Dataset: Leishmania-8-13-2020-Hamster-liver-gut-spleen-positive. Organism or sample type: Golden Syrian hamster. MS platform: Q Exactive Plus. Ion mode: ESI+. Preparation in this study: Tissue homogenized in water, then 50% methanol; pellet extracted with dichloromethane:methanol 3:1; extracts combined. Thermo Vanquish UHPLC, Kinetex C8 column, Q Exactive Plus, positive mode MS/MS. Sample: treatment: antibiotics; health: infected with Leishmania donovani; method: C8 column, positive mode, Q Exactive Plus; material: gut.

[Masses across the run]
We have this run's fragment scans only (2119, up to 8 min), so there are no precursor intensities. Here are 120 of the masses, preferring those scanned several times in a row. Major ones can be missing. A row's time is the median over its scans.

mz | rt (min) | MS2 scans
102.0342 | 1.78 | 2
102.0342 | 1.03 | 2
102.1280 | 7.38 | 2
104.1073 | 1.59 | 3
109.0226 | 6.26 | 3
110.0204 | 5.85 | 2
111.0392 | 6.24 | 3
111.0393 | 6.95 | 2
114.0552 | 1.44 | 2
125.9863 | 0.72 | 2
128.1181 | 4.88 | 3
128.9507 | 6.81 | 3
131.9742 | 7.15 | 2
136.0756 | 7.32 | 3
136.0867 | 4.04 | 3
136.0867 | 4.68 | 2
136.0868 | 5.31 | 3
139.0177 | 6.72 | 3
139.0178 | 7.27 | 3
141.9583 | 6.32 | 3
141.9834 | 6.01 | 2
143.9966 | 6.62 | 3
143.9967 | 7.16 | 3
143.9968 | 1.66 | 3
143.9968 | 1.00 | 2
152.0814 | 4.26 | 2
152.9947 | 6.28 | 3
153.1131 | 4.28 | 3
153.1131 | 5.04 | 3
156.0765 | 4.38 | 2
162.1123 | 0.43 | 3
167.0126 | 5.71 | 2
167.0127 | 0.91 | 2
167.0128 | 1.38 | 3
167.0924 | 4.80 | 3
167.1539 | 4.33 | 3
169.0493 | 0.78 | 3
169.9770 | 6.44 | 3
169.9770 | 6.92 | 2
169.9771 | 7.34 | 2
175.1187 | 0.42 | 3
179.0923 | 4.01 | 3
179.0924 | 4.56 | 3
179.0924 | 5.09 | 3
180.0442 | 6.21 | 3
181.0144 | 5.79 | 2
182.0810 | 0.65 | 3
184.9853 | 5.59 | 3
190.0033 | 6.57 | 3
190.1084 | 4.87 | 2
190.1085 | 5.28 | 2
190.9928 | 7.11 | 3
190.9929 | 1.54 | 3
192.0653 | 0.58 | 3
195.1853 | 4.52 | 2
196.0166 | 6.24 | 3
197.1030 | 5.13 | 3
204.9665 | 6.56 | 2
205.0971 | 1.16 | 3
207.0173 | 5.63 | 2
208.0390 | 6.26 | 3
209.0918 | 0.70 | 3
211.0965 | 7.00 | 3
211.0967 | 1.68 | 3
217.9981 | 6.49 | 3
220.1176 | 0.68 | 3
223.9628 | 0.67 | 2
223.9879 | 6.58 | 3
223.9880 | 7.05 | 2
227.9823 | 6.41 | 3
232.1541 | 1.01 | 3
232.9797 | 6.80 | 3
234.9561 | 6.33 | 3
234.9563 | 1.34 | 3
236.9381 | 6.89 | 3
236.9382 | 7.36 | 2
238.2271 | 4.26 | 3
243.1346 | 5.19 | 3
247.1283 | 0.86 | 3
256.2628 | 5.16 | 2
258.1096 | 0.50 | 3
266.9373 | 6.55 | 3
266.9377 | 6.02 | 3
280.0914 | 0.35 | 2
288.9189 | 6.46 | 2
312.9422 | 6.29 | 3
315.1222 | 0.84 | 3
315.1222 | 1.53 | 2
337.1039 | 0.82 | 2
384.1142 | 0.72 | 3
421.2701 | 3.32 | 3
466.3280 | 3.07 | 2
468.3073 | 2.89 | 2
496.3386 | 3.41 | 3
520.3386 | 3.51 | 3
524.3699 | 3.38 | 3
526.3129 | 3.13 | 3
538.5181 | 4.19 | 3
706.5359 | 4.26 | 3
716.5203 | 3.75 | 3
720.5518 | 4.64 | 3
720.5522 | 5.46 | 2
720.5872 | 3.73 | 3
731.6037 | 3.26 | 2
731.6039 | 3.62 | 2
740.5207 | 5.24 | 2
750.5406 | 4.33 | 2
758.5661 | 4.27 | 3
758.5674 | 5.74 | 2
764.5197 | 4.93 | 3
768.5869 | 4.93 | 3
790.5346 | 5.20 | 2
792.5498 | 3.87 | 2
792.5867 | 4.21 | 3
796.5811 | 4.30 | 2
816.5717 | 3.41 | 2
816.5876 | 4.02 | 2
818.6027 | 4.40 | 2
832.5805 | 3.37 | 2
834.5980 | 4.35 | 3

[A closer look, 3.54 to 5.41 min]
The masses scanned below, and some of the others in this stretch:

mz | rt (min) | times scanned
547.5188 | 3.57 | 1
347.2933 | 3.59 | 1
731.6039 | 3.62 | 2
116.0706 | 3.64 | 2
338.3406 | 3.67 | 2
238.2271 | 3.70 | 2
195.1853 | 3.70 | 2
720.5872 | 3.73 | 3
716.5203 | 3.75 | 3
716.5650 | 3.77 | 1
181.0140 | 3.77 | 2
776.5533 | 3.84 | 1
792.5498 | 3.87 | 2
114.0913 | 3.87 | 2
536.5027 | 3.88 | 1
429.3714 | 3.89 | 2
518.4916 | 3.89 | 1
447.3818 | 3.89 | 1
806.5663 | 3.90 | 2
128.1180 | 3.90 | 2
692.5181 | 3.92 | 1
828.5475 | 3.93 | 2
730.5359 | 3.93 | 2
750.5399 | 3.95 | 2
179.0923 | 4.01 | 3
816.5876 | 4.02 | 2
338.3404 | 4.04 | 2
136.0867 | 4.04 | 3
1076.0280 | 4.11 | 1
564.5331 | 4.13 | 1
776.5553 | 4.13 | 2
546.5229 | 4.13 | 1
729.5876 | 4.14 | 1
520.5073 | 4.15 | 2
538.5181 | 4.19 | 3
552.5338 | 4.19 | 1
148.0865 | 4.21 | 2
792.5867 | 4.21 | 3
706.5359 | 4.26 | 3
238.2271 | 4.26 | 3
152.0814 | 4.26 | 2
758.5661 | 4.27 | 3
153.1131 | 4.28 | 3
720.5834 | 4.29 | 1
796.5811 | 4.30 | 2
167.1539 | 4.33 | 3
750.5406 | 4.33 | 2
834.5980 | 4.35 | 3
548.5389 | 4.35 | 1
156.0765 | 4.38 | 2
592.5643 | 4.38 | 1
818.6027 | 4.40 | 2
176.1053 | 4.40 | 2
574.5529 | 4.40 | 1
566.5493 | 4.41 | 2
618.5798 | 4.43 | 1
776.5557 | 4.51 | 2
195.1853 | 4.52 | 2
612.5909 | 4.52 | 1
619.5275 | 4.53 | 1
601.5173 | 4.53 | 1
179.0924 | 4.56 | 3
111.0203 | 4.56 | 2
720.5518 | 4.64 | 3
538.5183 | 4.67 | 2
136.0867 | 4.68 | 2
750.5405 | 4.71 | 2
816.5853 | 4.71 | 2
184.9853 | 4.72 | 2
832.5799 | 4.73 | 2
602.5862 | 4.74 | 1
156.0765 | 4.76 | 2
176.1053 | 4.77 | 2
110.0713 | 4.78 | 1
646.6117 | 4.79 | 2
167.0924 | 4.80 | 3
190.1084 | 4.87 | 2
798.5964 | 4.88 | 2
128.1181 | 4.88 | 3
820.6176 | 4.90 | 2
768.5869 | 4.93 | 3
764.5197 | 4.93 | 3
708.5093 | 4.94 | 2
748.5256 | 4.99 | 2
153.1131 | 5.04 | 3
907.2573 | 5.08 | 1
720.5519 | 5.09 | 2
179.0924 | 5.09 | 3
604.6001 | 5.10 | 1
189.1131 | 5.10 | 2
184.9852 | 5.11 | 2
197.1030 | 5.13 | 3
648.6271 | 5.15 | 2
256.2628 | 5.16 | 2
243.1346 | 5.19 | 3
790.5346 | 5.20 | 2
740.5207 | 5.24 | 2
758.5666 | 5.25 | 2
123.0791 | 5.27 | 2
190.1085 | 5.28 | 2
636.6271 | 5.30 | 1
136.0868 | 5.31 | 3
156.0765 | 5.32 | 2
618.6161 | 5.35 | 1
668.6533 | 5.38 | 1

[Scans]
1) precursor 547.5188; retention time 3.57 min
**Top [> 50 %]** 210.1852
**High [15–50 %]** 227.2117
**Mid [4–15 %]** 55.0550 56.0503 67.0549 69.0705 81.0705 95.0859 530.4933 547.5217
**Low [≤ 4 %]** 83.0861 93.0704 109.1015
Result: Tentative composition C35H67N2O2+. A better scan would help confirm this.
Assigned peaks: 547.5217 = C35H67N2O2+ precursor | 530.4933 = C35H64NO2+ (NH3 lost) | 227.2117 = C13H27N2O+ | 210.1852 = C13H24NO+ | 95.0859 = C7H11+ | 81.0705 = C6H9+ | 69.0705 = C5H9+ | 67.0549 = C5H7+ | 56.0503 = C3H6N+ | 55.0550 = C4H7+

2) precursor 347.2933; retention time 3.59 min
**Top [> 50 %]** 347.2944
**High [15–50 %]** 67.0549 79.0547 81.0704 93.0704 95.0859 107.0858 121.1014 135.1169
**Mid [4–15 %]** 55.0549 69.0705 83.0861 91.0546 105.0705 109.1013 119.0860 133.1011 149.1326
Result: Probably FA 23:4, C23H38O2, as [M+H]+.
Assigned peaks: 347.2944 = C23H39O2+ precursor | 149.1326 = C11H17+ | 135.1169 = C10H15+ | 133.1011 = C10H13+ | 121.1014 = C9H13+ | 119.0860 = C9H11+ | 109.1013 = C8H13+ | 107.0858 = C8H11+ | 105.0705 = C8H9+ | 95.0859 = C7H11+ | 93.0704 = C7H9+ | 91.0546 = C7H7+ | 83.0861 = C6H11+ | 81.0704 = C6H9+ | 79.0547 = C6H7+ | 69.0705 = C5H9+ | 67.0549 = C5H7+ | 55.0549 = C4H7+

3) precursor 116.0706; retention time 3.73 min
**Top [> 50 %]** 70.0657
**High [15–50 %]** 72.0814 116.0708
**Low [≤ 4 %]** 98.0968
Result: Likely Proline, O=C(O)C1CCCN1 (C5H9NO2, [M+H]+). Likely class: Carboxylic acids and derivatives.
Possible structures for C5H9NO2 [M+H]+ (probability): 0.80 Proline, O=C(O)C1CCCN1 | 0.20 something else
Assigned peaks: 116.0708 = C5H10NO2+ precursor | 72.0814 = C4H10N+ (CO2 lost) | 70.0657 = C4H8N+ pyrrolinium (proline/pyrrolidine immonium)

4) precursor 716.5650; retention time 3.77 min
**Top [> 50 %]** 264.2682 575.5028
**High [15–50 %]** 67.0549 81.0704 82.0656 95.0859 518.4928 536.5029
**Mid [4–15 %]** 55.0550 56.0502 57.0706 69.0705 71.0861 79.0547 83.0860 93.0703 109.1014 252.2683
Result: Ion C40H78NO9+, likely [M+H]+ of C40H77NO9; structure open. Likely class: Sphingolipids.
Assigned peaks: 575.5028 = C37H67O4+ | 536.5029 = C34H66NO3+ | 518.4928 = C34H64NO2+ | 264.2682 = C18H34N+ | 252.2683 = C17H34N+ | 109.1014 = C8H13+ | 95.0859 = C7H11+ | 93.0703 = C7H9+ | 83.0860 = C6H11+ | 82.0656 = C5H8N+ | 81.0704 = C6H9+ | 79.0547 = C6H7+ | 71.0861 = C5H11+ | 69.0705 = C5H9+ | 67.0549 = C5H7+ | 57.0706 = C4H9+ | 56.0502 = C3H6N+ | 55.0550 = C4H7+

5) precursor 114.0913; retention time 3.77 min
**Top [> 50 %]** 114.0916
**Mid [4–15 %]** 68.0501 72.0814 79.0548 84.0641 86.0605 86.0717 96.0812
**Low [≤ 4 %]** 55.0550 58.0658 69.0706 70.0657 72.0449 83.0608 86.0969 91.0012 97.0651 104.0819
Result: The ion is C6H12NO+.
Assigned peaks: 114.0916 = C6H12NO+ precursor | 97.0651 = C6H9O+ (NH3 lost) | 96.0812 = C6H10N+ (H2O lost) | 86.0969 = C5H12N+ (CO lost) | 86.0605 = C4H8NO+ (C2H4 lost) | 79.0548 = C6H7+ (H2O + NH3 lost) | 72.0814 = C4H10N+ (C2H2O lost) | 72.0449 = C3H6NO+ (C3H6 lost) | 70.0657 = C4H8N+ (C2H4O lost) | 69.0706 = C5H9+ (CH3NO lost) | 68.0501 = C4H6N+ (C2H6O lost) | 58.0658 = C3H8N+ (C3H4O lost) | 55.0550 = C4H7+ (C2H5NO lost)

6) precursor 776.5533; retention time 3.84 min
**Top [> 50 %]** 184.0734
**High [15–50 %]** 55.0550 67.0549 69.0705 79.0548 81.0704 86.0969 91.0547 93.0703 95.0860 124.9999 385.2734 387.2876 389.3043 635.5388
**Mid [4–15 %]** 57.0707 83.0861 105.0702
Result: The ion is C45H79NO7P+. Likely class: Glycerophospholipids.
Assigned peaks: 389.3043 = C25H41O3+ | 184.0734 = C5H15NO4P+ | 124.9999 = C2H6O4P+ | 105.0702 = C8H9+ | 95.0860 = C7H11+ | 93.0703 = C7H9+ | 91.0547 = C7H7+ | 86.0969 = C5H12N+ | 83.0861 = C6H11+ | 81.0704 = C6H9+ | 79.0548 = C6H7+ | 69.0705 = C5H9+ | 67.0549 = C5H7+ | 57.0707 = C4H9+ | 55.0550 = C4H7+

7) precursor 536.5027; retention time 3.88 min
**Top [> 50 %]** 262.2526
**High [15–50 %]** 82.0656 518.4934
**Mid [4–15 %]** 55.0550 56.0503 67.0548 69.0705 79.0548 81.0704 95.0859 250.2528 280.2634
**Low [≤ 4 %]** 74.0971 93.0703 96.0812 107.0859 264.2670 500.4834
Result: A weak lead: Cer 34:2;O2, C34H65NO3, [M+H]+.
Assigned peaks: 518.4934 = C34H64NO2+ (H2O lost) | 280.2634 = C18H34NO+ | 262.2526 = C18H32N+ | 250.2528 = C17H32N+ | 95.0859 = C7H11+ | 82.0656 = C5H8N+ | 81.0704 = C6H9+ | 79.0548 = C6H7+ | 69.0705 = C5H9+ | 67.0548 = C5H7+ | 56.0503 = C3H6N+ | 55.0550 = C4H7+

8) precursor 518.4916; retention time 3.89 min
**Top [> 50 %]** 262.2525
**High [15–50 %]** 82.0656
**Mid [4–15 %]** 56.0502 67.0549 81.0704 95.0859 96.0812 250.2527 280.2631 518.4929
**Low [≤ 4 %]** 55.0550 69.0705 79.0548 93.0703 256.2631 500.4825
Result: Elutes with scan 7, and the two masses fit one molecule, C34H65NO3, as [M+H]+ there and [M+H-H2O]+ here. That would make the ion C34H64NO2+.
Assigned peaks: 518.4929 = C34H64NO2+ precursor | 280.2631 = C18H34NO+ | 262.2525 = C18H32N+ | 250.2527 = C17H32N+ | 96.0812 = C6H10N+ | 95.0859 = C7H11+ | 82.0656 = C5H8N+ | 81.0704 = C6H9+ | 67.0549 = C5H7+ | 56.0502 = C3H6N+

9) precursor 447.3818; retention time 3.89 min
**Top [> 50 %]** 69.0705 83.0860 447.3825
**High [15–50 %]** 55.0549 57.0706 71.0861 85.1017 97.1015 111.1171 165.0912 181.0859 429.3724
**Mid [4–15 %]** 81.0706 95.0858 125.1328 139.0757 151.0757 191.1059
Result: The ion is C29H51O3+. Likely class: Prenol lipids.
Assigned peaks: 447.3825 = C29H51O3+ precursor | 429.3724 = C29H49O2+ (H2O lost) | 181.0859 = C10H13O3+ | 165.0912 = C10H13O2+ | 151.0757 = C9H11O2+ | 139.0757 = C8H11O2+ | 125.1328 = C9H17+ | 111.1171 = C8H15+ | 97.1015 = C7H13+ | 95.0858 = C7H11+ | 85.1017 = C6H13+ | 83.0860 = C6H11+ | 81.0706 = C6H9+ | 71.0861 = C5H11+ | 69.0705 = C5H9+ | 57.0706 = C4H9+ | 55.0549 = C4H7+

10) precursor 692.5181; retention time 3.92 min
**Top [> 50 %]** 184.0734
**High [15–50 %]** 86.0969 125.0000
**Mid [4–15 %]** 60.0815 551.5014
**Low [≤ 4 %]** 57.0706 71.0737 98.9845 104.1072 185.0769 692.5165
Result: The ion is C37H75NO8P+. Likely class: Glycerophospholipids.
Assigned peaks: 692.5165 = C37H75NO8P+ precursor | 184.0734 = C5H15NO4P+ | 125.0000 = C2H6O4P+ | 86.0969 = C5H12N+ | 60.0815 = C3H10N+

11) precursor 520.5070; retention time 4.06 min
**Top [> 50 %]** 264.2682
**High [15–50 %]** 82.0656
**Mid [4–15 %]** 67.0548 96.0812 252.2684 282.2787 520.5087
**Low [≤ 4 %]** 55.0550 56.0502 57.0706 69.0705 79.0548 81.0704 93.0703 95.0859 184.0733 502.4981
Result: The ion is C34H66NO2+.
Assigned peaks: 520.5087 = C34H66NO2+ precursor | 282.2787 = C18H36NO+ | 264.2682 = C18H34N+ | 252.2684 = C17H34N+ | 96.0812 = C6H10N+ | 82.0656 = C5H8N+ | 67.0548 = C5H7+

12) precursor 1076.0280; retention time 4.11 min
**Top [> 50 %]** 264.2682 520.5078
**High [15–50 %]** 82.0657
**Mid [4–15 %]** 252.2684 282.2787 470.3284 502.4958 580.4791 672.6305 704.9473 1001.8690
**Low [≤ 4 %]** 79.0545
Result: The ion is C68H135N2O6+.
Assigned peaks: 282.2787 = C18H36NO+ | 264.2682 = C18H34N+ | 252.2684 = C17H34N+ | 82.0657 = C5H8N+

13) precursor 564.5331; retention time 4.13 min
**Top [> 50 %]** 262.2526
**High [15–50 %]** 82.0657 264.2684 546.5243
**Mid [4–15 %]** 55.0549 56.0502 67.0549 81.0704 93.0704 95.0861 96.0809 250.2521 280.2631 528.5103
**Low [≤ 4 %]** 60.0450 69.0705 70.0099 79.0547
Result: A weak lead: Cer 36:2;O2, C36H69NO3, [M+H]+.
Assigned peaks: 546.5243 = C36H68NO2+ (H2O lost) | 280.2631 = C18H34NO+ | 264.2684 = C18H34N+ | 262.2526 = C18H32N+ | 96.0809 = C6H10N+ | 95.0861 = C7H11+ | 93.0704 = C7H9+ | 82.0657 = C5H8N+ | 81.0704 = C6H9+ | 67.0549 = C5H7+ | 56.0502 = C3H6N+ | 55.0549 = C4H7+

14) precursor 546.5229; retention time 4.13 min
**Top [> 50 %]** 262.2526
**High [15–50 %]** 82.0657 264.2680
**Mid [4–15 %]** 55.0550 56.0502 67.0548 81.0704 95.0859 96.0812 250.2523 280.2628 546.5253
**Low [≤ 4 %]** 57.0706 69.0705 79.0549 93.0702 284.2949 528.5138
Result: Appears at about the same time as scan 13, and the two masses fit one molecule, C36H69NO3, as [M+H]+ there and [M+H-H2O]+ here. So this ion is probably C36H68NO2+.
Assigned peaks: 546.5253 = C36H68NO2+ precursor | 280.2628 = C18H34NO+ | 264.2680 = C18H34N+ | 262.2526 = C18H32N+ | 250.2523 = C17H32N+ | 96.0812 = C6H10N+ | 95.0859 = C7H11+ | 82.0657 = C5H8N+ | 81.0704 = C6H9+ | 67.0548 = C5H7+ | 56.0502 = C3H6N+ | 55.0550 = C4H7+

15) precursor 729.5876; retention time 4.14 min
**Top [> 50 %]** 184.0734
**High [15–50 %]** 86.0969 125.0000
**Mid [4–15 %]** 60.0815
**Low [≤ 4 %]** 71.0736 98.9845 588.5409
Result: Level 3: SM 36:2;O2 | C41H81N2O6P | [M+H]+. Only the total of carbons and double bonds is known.
Assigned peaks: 184.0734 = C5H15NO4P+ | 125.0000 = C2H6O4P+ | 86.0969 = C5H12N+ | 60.0815 = C3H10N+

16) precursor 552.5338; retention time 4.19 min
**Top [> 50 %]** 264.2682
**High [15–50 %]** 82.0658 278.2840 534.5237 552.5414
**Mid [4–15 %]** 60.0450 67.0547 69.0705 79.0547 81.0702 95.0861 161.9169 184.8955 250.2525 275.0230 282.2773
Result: Ion C35H70NO3+, likely [M+H]+ of C35H69NO3; structure open. Likely class: Sphingolipids.
Assigned peaks: 552.5414 = C35H70NO3+ precursor | 534.5237 = C35H68NO2+ (H2O lost) | 278.2840 = C19H36N+ | 264.2682 = C18H34N+ | 250.2525 = C17H32N+ | 95.0861 = C7H11+ | 82.0658 = C5H8N+ | 81.0702 = C6H9+ | 79.0547 = C6H7+ | 69.0705 = C5H9+ | 67.0547 = C5H7+ | 60.0450 = C2H6NO+

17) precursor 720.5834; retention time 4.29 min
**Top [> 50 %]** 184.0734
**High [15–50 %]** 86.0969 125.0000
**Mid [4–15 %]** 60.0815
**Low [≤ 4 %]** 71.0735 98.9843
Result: The ion is C40H83NO7P+. Likely class: Glycerophospholipids.
Assigned peaks: 184.0734 = C5H15NO4P+ | 125.0000 = C2H6O4P+ | 86.0969 = C5H12N+ | 60.0815 = C3H10N+

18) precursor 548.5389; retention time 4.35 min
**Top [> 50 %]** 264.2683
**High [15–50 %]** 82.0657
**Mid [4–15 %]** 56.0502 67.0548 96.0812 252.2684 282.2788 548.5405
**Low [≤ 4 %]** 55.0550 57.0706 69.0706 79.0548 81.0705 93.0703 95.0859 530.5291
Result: The ion is C36H70NO2+. Likely class: Sphingolipids.
Assigned peaks: 548.5405 = C36H70NO2+ precursor | 282.2788 = C18H36NO+ | 264.2683 = C18H34N+ | 252.2684 = C17H34N+ | 96.0812 = C6H10N+ | 82.0657 = C5H8N+ | 67.0548 = C5H7+ | 56.0502 = C3H6N+

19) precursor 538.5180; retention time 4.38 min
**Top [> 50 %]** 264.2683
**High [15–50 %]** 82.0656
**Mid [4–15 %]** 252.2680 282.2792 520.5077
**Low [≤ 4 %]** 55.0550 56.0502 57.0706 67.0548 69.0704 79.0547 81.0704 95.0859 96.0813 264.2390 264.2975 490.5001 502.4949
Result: Level 3: Cer 18:1;O2/16:0 | C34H67NO3 | [M+H]+.
Assigned peaks: 520.5077 = C34H66NO2+ (H2O lost) | 282.2792 = C18H36NO+ | 264.2683 = C18H34N+ | 252.2680 = C17H34N+ | 82.0656 = C5H8N+

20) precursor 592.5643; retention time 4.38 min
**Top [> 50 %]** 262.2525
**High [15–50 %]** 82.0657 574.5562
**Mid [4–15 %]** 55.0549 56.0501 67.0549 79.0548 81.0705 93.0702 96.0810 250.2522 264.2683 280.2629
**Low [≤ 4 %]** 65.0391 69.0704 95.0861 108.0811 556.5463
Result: A weak lead: Cer 38:2;O2, C38H73NO3, [M+H]+.
Assigned peaks: 574.5562 = C38H72NO2+ (H2O lost) | 280.2629 = C18H34NO+ | 264.2683 = C18H34N+ | 262.2525 = C18H32N+ | 250.2522 = C17H32N+ | 96.0810 = C6H10N+ | 93.0702 = C7H9+ | 82.0657 = C5H8N+ | 81.0705 = C6H9+ | 79.0548 = C6H7+ | 67.0549 = C5H7+ | 56.0501 = C3H6N+ | 55.0549 = C4H7+

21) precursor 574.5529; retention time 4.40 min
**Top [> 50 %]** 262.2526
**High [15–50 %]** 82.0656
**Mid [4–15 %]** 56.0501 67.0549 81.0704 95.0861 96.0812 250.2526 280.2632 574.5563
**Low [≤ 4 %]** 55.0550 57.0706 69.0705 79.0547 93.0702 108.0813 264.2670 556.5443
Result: Elutes with scan 20, and together they fit one molecule, C38H73NO3, as [M+H]+ there and [M+H-H2O]+ here. That would make the ion C38H72NO2+.
Assigned peaks: 574.5563 = C38H72NO2+ precursor | 280.2632 = C18H34NO+ | 262.2526 = C18H32N+ | 250.2526 = C17H32N+ | 96.0812 = C6H10N+ | 95.0861 = C7H11+ | 82.0656 = C5H8N+ | 81.0704 = C6H9+ | 67.0549 = C5H7+ | 56.0501 = C3H6N+

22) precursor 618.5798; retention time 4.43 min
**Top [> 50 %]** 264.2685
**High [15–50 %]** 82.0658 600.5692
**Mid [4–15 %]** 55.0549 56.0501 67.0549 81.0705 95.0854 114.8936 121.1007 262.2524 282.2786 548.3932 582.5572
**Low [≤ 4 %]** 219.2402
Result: The fragments point to ceramide: Cer 18:1;O2/22:2, C40H75NO3, [M+H]+. Double-bond positions are not determined.
Assigned peaks: 282.2786 = C18H36NO+ | 264.2685 = C18H34N+ | 262.2524 = C18H32N+ | 121.1007 = C9H13+ | 95.0854 = C7H11+ | 82.0658 = C5H8N+ | 81.0705 = C6H9+ | 67.0549 = C5H7+ | 56.0501 = C3H6N+ | 55.0549 = C4H7+

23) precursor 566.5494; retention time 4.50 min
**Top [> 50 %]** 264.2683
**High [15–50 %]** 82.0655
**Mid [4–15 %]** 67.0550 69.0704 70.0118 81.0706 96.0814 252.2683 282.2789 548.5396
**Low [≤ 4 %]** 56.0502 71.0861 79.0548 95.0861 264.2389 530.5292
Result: Level 3: Cer 18:1;O2/18:0 | C36H71NO3 | [M+H]+.
Assigned peaks: 548.5396 = C36H70NO2+ (H2O lost) | 282.2789 = C18H36NO+ | 264.2683 = C18H34N+ | 252.2683 = C17H34N+ | 96.0814 = C6H10N+ | 82.0655 = C5H8N+ | 81.0706 = C6H9+ | 69.0704 = C5H9+ | 67.0550 = C5H7+

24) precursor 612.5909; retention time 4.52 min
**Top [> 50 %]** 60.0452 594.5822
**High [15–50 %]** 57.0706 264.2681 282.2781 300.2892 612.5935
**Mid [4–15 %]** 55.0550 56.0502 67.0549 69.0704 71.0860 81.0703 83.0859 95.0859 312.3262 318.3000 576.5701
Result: A weak lead: Cer 38:0;O3, C38H77NO4, [M+H]+.
Assigned peaks: 612.5935 = C38H78NO4+ precursor | 594.5822 = C38H76NO3+ (H2O lost) | 576.5701 = C38H74NO2+ (2 H2O lost) | 318.3000 = C18H40NO3+ | 312.3262 = C20H42NO+ | 300.2892 = C18H38NO2+ | 264.2681 = C18H34N+ | 95.0859 = C7H11+ | 83.0859 = C6H11+ | 81.0703 = C6H9+ | 71.0860 = C5H11+ | 69.0704 = C5H9+ | 67.0549 = C5H7+ | 60.0452 = C2H6NO+ | 57.0706 = C4H9+ | 56.0502 = C3H6N+ | 55.0550 = C4H7+

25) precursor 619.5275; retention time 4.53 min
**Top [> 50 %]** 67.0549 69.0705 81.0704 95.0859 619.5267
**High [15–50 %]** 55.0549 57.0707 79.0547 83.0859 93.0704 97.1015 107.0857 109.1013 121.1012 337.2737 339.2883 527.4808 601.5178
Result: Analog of DG 36:2; mass difference -2.0157, -H2. 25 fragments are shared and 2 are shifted. Formula C39H70O5, [M+H]+. Probably two fewer hydrogens (one more ring or double bond); the site is not known. The link is tentative.
Assigned peaks: 619.5267 = C39H71O5+ precursor | 121.1012 = C9H13+ | 109.1013 = C8H13+ | 107.0857 = C8H11+ | 97.1015 = C7H13+ | 95.0859 = C7H11+ | 93.0704 = C7H9+ | 83.0859 = C6H11+ | 81.0704 = C6H9+ | 79.0547 = C6H7+ | 69.0705 = C5H9+ | 67.0549 = C5H7+ | 57.0707 = C4H9+ | 55.0549 = C4H7+

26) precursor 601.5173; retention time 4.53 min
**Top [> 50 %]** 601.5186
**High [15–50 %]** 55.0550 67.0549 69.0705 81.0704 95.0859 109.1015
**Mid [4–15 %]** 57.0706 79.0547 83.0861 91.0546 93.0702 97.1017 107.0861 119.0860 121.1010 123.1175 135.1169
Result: Comes out with scan 25, and together they fit one molecule, C39H70O5, as [M+H]+ there and [M+H-H2O]+ here. The ion is then C39H69O4+.
Assigned peaks: 601.5186 = C39H69O4+ precursor | 135.1169 = C10H15+ | 123.1175 = C9H15+ | 121.1010 = C9H13+ | 119.0860 = C9H11+ | 109.1015 = C8H13+ | 107.0861 = C8H11+ | 97.1017 = C7H13+ | 95.0859 = C7H11+ | 93.0702 = C7H9+ | 91.0546 = C7H7+ | 83.0861 = C6H11+ | 81.0704 = C6H9+ | 79.0547 = C6H7+ | 69.0705 = C5H9+ | 67.0549 = C5H7+ | 57.0706 = C4H9+ | 55.0550 = C4H7+

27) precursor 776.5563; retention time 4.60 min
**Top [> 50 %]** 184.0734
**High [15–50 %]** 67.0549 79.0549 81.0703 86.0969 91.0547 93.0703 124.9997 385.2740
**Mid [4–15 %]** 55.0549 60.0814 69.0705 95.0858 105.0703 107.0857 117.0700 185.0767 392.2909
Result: Tentative composition C45H79NO7P+. Likely class: Glycerophospholipids.
Assigned peaks: 184.0734 = C5H15NO4P+ | 124.9997 = C2H6O4P+ | 117.0700 = C9H9+ | 107.0857 = C8H11+ | 105.0703 = C8H9+ | 95.0858 = C7H11+ | 93.0703 = C7H9+ | 91.0547 = C7H7+ | 86.0969 = C5H12N+ | 81.0703 = C6H9+ | 79.0549 = C6H7+ | 69.0705 = C5H9+ | 67.0549 = C5H7+ | 60.0814 = C3H10N+ | 55.0549 = C4H7+

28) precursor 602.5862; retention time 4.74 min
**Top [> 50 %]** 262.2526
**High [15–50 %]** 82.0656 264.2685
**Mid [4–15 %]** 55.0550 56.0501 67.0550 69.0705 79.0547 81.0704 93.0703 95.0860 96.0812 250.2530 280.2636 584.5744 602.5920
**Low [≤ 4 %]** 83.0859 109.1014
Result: The ion is C40H76NO2+. Likely class: Fatty Acyls.
Assigned peaks: 602.5920 = C40H76NO2+ precursor | 280.2636 = C18H34NO+ | 264.2685 = C18H34N+ | 262.2526 = C18H32N+ | 250.2530 = C17H32N+ | 96.0812 = C6H10N+ | 95.0860 = C7H11+ | 93.0703 = C7H9+ | 82.0656 = C5H8N+ | 81.0704 = C6H9+ | 79.0547 = C6H7+ | 69.0705 = C5H9+ | 67.0550 = C5H7+ | 56.0501 = C3H6N+ | 55.0550 = C4H7+

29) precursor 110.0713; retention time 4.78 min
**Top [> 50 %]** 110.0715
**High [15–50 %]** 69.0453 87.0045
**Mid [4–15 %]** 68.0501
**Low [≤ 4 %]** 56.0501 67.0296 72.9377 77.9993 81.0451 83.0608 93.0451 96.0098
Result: The ion is C5H8N3+.
Assigned peaks: 110.0715 = C5H8N3+ precursor | 93.0451 = C5H5N2+ (NH3 lost) | 83.0608 = C4H7N2+ (HCN lost) | 81.0451 = C4H5N2+ (CH3N lost) | 69.0453 = C3H5N2+ (C2H3N lost) | 68.0501 = C4H6N+ (CH2N2 lost) | 56.0501 = C3H6N+ (C2H2N2 lost)

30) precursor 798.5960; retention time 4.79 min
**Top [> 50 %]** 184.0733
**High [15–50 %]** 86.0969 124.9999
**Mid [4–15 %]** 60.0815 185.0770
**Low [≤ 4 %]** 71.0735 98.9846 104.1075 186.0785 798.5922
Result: The ion is C45H85NO8P+.
Assigned peaks: 184.0733 = C5H15NO4P+ | 124.9999 = C2H6O4P+ | 86.0969 = C5H12N+ | 60.0815 = C3H10N+

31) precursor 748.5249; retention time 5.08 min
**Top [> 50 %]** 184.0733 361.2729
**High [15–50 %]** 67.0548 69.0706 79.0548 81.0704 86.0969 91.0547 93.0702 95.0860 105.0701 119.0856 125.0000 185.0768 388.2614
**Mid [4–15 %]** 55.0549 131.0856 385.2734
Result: The ion is C43H75NO7P+. Likely class: Glycerophospholipids.
Assigned peaks: 388.2614 = C20H39NO4P+ | 361.2729 = C23H37O3+ | 184.0733 = C5H15NO4P+ | 131.0856 = C10H11+ | 125.0000 = C2H6O4P+ | 119.0856 = C9H11+ | 105.0701 = C8H9+ | 95.0860 = C7H11+ | 93.0702 = C7H9+ | 91.0547 = C7H7+ | 86.0969 = C5H12N+ | 81.0704 = C6H9+ | 79.0548 = C6H7+ | 69.0706 = C5H9+ | 67.0548 = C5H7+ | 55.0549 = C4H7+

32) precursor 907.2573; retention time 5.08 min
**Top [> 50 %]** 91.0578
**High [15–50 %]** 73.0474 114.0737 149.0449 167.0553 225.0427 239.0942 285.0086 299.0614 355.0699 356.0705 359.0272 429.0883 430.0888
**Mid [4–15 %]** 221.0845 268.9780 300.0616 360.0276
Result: Reads as siloxane background ion.

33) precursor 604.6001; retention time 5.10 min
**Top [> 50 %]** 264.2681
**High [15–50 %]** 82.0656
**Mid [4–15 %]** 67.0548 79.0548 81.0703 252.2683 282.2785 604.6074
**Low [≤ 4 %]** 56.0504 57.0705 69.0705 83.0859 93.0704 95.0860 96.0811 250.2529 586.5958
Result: The fragments point to ceramide: Cer 18:1;O2/22:0, C40H79NO3, [M+H-H2O]+.
Assigned peaks: 604.6074 = C40H78NO2+ precursor | 282.2785 = C18H36NO+ | 264.2681 = C18H34N+ | 252.2683 = C17H34N+ | 82.0656 = C5H8N+ | 81.0703 = C6H9+ | 79.0548 = C6H7+ | 67.0548 = C5H7+

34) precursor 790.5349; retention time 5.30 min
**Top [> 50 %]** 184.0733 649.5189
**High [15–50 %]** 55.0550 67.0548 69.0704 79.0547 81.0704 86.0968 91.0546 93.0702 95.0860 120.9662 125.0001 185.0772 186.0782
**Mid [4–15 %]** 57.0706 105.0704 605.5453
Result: The ion is C45H77NO8P+. Likely class: Glycerophospholipids.
Assigned peaks: 184.0733 = C5H15NO4P+ | 125.0001 = C2H6O4P+ | 105.0704 = C8H9+ | 95.0860 = C7H11+ | 93.0702 = C7H9+ | 91.0546 = C7H7+ | 86.0968 = C5H12N+ | 81.0704 = C6H9+ | 79.0547 = C6H7+ | 69.0704 = C5H9+ | 67.0548 = C5H7+ | 57.0706 = C4H9+ | 55.0550 = C4H7+

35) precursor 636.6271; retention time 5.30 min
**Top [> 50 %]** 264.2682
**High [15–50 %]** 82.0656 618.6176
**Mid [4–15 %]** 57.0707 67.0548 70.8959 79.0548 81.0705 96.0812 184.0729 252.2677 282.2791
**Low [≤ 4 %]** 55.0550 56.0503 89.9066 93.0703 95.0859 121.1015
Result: Fragments are those of a ceramide. Mass fits Cer 18:1;O2/23:0, C41H81NO3, as [M+H]+.
Assigned peaks: 618.6176 = C41H80NO2+ (H2O lost) | 282.2791 = C18H36NO+ | 264.2682 = C18H34N+ | 96.0812 = C6H10N+ | 82.0656 = C5H8N+ | 81.0705 = C6H9+ | 79.0548 = C6H7+ | 67.0548 = C5H7+ | 57.0707 = C4H9+

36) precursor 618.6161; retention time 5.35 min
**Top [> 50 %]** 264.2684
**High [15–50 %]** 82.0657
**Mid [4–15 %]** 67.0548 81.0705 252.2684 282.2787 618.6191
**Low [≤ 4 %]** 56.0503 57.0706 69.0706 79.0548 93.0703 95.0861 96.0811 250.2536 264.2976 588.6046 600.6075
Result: Comes out with scan 35, and the two masses fit one molecule, C41H81NO3, as [M+H]+ there and [M+H-H2O]+ here. That would make the ion C41H80NO2+.
Assigned peaks: 618.6191 = C41H80NO2+ precursor | 282.2787 = C18H36NO+ | 264.2684 = C18H34N+ | 252.2684 = C17H34N+ | 82.0657 = C5H8N+ | 81.0705 = C6H9+ | 67.0548 = C5H7+

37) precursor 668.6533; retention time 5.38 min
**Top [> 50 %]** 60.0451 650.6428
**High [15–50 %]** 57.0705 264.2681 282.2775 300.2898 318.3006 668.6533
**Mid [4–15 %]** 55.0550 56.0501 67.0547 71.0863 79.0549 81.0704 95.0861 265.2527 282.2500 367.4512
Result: A weak lead: Cer 42:0;O3, C42H85NO4, [M+H]+.
Assigned peaks: 668.6533 = C42H86NO4+ precursor | 650.6428 = C42H84NO3+ (H2O lost) | 318.3006 = C18H40NO3+ | 300.2898 = C18H38NO2+ | 265.2527 = C18H33O+ | 264.2681 = C18H34N+ | 95.0861 = C7H11+ | 81.0704 = C6H9+ | 79.0549 = C6H7+ | 71.0863 = C5H11+ | 67.0547 = C5H7+ | 60.0451 = C2H6NO+ | 57.0705 = C4H9+ | 56.0501 = C3H6N+ | 55.0550 = C4H7+

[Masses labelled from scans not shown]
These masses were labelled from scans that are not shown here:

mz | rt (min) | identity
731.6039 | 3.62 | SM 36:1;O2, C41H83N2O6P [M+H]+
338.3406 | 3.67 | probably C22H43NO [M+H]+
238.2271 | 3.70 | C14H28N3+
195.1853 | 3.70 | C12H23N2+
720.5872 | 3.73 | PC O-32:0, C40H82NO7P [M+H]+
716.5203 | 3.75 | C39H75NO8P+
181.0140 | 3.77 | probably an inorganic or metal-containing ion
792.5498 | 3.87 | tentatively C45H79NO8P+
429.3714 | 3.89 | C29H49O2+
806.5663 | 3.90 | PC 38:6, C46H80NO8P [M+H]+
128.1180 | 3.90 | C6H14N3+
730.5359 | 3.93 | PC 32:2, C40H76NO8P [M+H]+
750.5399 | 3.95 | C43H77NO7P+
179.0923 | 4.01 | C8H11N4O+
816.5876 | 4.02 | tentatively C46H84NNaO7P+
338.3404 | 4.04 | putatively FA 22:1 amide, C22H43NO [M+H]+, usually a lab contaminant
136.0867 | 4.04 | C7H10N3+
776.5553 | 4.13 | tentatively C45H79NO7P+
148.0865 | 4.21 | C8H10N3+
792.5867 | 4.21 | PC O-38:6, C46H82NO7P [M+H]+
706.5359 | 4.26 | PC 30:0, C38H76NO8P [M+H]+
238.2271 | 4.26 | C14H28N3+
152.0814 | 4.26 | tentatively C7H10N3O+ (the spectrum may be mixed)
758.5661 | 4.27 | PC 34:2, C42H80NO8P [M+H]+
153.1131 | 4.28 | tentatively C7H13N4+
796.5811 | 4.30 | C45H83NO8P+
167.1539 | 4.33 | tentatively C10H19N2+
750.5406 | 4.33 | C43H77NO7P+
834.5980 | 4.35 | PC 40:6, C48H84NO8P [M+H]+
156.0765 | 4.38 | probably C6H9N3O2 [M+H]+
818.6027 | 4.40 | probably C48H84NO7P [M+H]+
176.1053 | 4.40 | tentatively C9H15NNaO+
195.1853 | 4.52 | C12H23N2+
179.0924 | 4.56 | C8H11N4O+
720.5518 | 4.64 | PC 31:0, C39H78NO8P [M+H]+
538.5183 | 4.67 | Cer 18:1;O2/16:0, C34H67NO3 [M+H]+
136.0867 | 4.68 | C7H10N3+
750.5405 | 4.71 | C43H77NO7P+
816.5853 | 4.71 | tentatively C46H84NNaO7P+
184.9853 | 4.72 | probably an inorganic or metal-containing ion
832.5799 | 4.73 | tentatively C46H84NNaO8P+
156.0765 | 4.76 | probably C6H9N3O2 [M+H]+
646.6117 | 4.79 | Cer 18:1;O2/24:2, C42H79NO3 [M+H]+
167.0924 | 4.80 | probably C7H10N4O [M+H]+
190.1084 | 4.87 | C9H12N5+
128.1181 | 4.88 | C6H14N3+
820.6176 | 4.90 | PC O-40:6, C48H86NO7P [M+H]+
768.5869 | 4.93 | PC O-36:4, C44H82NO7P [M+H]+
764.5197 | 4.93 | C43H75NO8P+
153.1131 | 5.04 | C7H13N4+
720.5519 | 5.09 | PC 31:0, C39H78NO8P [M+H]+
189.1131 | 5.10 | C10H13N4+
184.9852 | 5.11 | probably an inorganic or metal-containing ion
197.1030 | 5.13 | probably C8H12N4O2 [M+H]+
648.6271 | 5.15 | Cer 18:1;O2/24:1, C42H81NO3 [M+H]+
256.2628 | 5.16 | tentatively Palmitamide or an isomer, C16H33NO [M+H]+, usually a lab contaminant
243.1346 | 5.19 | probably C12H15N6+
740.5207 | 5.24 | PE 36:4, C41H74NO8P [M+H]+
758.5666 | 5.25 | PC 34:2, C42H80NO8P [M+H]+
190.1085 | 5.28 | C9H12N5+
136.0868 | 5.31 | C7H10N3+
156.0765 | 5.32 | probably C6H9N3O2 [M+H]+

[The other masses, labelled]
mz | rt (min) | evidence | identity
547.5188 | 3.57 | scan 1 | tentatively C35H67N2O2+
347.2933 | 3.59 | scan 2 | likely FA 23:4, C23H38O2 [M+H]+
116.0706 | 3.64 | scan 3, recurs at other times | likely Proline, C5H9NO2 [M+H]+ (perhaps background, or a peak's tail)
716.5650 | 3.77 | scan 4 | probably C40H77NO9 [M+H]+
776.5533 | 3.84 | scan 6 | C45H79NO7P+
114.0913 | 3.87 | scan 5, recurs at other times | C6H12NO+ (perhaps background, or a peak's tail)
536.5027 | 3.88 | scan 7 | tentatively Cer 34:2;O2, C34H65NO3 [M+H]+
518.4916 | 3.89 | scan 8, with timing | probably [M+H-H2O]+ of the molecule that gives 536.5027 (tentatively Cer 34:2;O2)
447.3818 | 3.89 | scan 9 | C29H51O3+
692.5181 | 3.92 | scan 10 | C37H75NO8P+
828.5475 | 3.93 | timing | probably [M+Na]+ of the molecule that gives 806.5663 (PC 38:6)
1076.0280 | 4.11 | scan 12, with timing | probably [2M+H]+ of the molecule that gives 538.5181 (Cer 18:1;O2/16:0)
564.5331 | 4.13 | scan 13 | tentatively Cer 36:2;O2, C36H69NO3 [M+H]+
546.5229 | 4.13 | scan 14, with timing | probably [M+H-H2O]+ of the molecule that gives 564.5331 (tentatively Cer 36:2;O2)
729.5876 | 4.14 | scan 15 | SM 36:2;O2, C41H81N2O6P [M+H]+
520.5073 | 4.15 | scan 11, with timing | probably [M+H-H2O]+ of the molecule that gives 538.5181 (Cer 18:1;O2/16:0)
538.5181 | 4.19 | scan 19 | Cer 18:1;O2/16:0, C34H67NO3 [M+H]+
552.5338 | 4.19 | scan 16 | probably C35H69NO3 [M+H]+
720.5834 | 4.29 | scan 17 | C40H83NO7P+
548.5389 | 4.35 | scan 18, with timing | probably [M+H-H2O]+ of the molecule that gives 566.5493 (Cer 18:1;O2/18:0)
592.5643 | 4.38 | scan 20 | tentatively Cer 38:2;O2, C38H73NO3 [M+H]+
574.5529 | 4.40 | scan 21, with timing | probably [M+H-H2O]+ of the molecule that gives 592.5643 (tentatively Cer 38:2;O2)
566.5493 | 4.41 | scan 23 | Cer 18:1;O2/18:0, C36H71NO3 [M+H]+
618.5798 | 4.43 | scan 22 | Cer 18:1;O2/22:2, C40H75NO3 [M+H]+
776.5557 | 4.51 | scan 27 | tentatively C45H79NO7P+
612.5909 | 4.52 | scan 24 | tentatively Cer 38:0;O3, C38H77NO4 [M+H]+
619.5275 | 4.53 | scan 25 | probably C39H70O5 [M+H]+
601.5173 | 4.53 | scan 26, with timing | probably [M+H-H2O]+ of the molecule that gives 619.5275 (C39H70O5)
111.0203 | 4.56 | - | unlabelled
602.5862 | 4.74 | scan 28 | C40H76NO2+
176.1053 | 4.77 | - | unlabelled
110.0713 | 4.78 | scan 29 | C5H8N3+
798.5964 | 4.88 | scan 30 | C45H85NO8P+
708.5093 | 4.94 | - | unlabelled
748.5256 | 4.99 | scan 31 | C43H75NO7P+
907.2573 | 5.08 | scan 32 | probably a siloxane background ion
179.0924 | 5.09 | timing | probably [M+H-H2O]+ of the molecule that gives 197.1030 (C8H12N4O2)
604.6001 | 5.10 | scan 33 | Cer 18:1;O2/22:0, C40H79NO3 [M+H-H2O]+
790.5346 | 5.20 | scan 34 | C45H77NO8P+
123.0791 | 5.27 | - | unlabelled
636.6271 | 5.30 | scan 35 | Cer 18:1;O2/23:0, C41H81NO3 [M+H]+
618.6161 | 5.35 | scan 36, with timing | probably [M+H-H2O]+ of the molecule that gives 636.6271 (Cer 18:1;O2/23:0)
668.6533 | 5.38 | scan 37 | tentatively Cer 42:0;O3, C42H85NO4 [M+H]+

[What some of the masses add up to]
- At 3.88 min, 2 masses probably come from one molecule, tentatively Cer 34:2;O2 (C34H65NO3): 536.5027 [M+H]+ and 518.4916 [M+H-H2O]+.
- At 3.90 min, 2 masses probably come from one molecule, PC 38:6 (C46H80NO8P): 806.5663 [M+H]+ and 828.5475 [M+Na]+.
- At 4.13 min, 2 masses probably come from one molecule, tentatively Cer 36:2;O2 (C36H69NO3): 564.5331 [M+H]+ and 546.5229 [M+H-H2O]+.
- At 4.19 min, 3 masses probably come from one molecule, Cer 18:1;O2/16:0 (C34H67NO3): 538.5181 [M+H]+, 520.5073 [M+H-H2O]+ and 1076.0280 [2M+H]+.
- At 4.38 min, 2 masses probably come from one molecule, tentatively Cer 38:2;O2 (C38H73NO3): 592.5643 [M+H]+ and 574.5529 [M+H-H2O]+.
- At 4.41 min, 2 masses probably come from one molecule, Cer 18:1;O2/18:0 (C36H71NO3): 566.5493 [M+H]+ and 548.5389 [M+H-H2O]+.
- At 4.53 min, 2 masses probably come from one molecule, C39H70O5: 619.5275 [M+H]+ and 601.5173 [M+H-H2O]+.
- At 5.13 min, 2 masses probably come from one molecule, C8H12N4O2: 197.1030 [M+H]+ and 179.0924 [M+H-H2O]+.
- At 5.30 min, 2 masses probably come from one molecule, Cer 18:1;O2/23:0 (C41H81NO3): 636.6271 [M+H]+ and 618.6161 [M+H-H2O]+.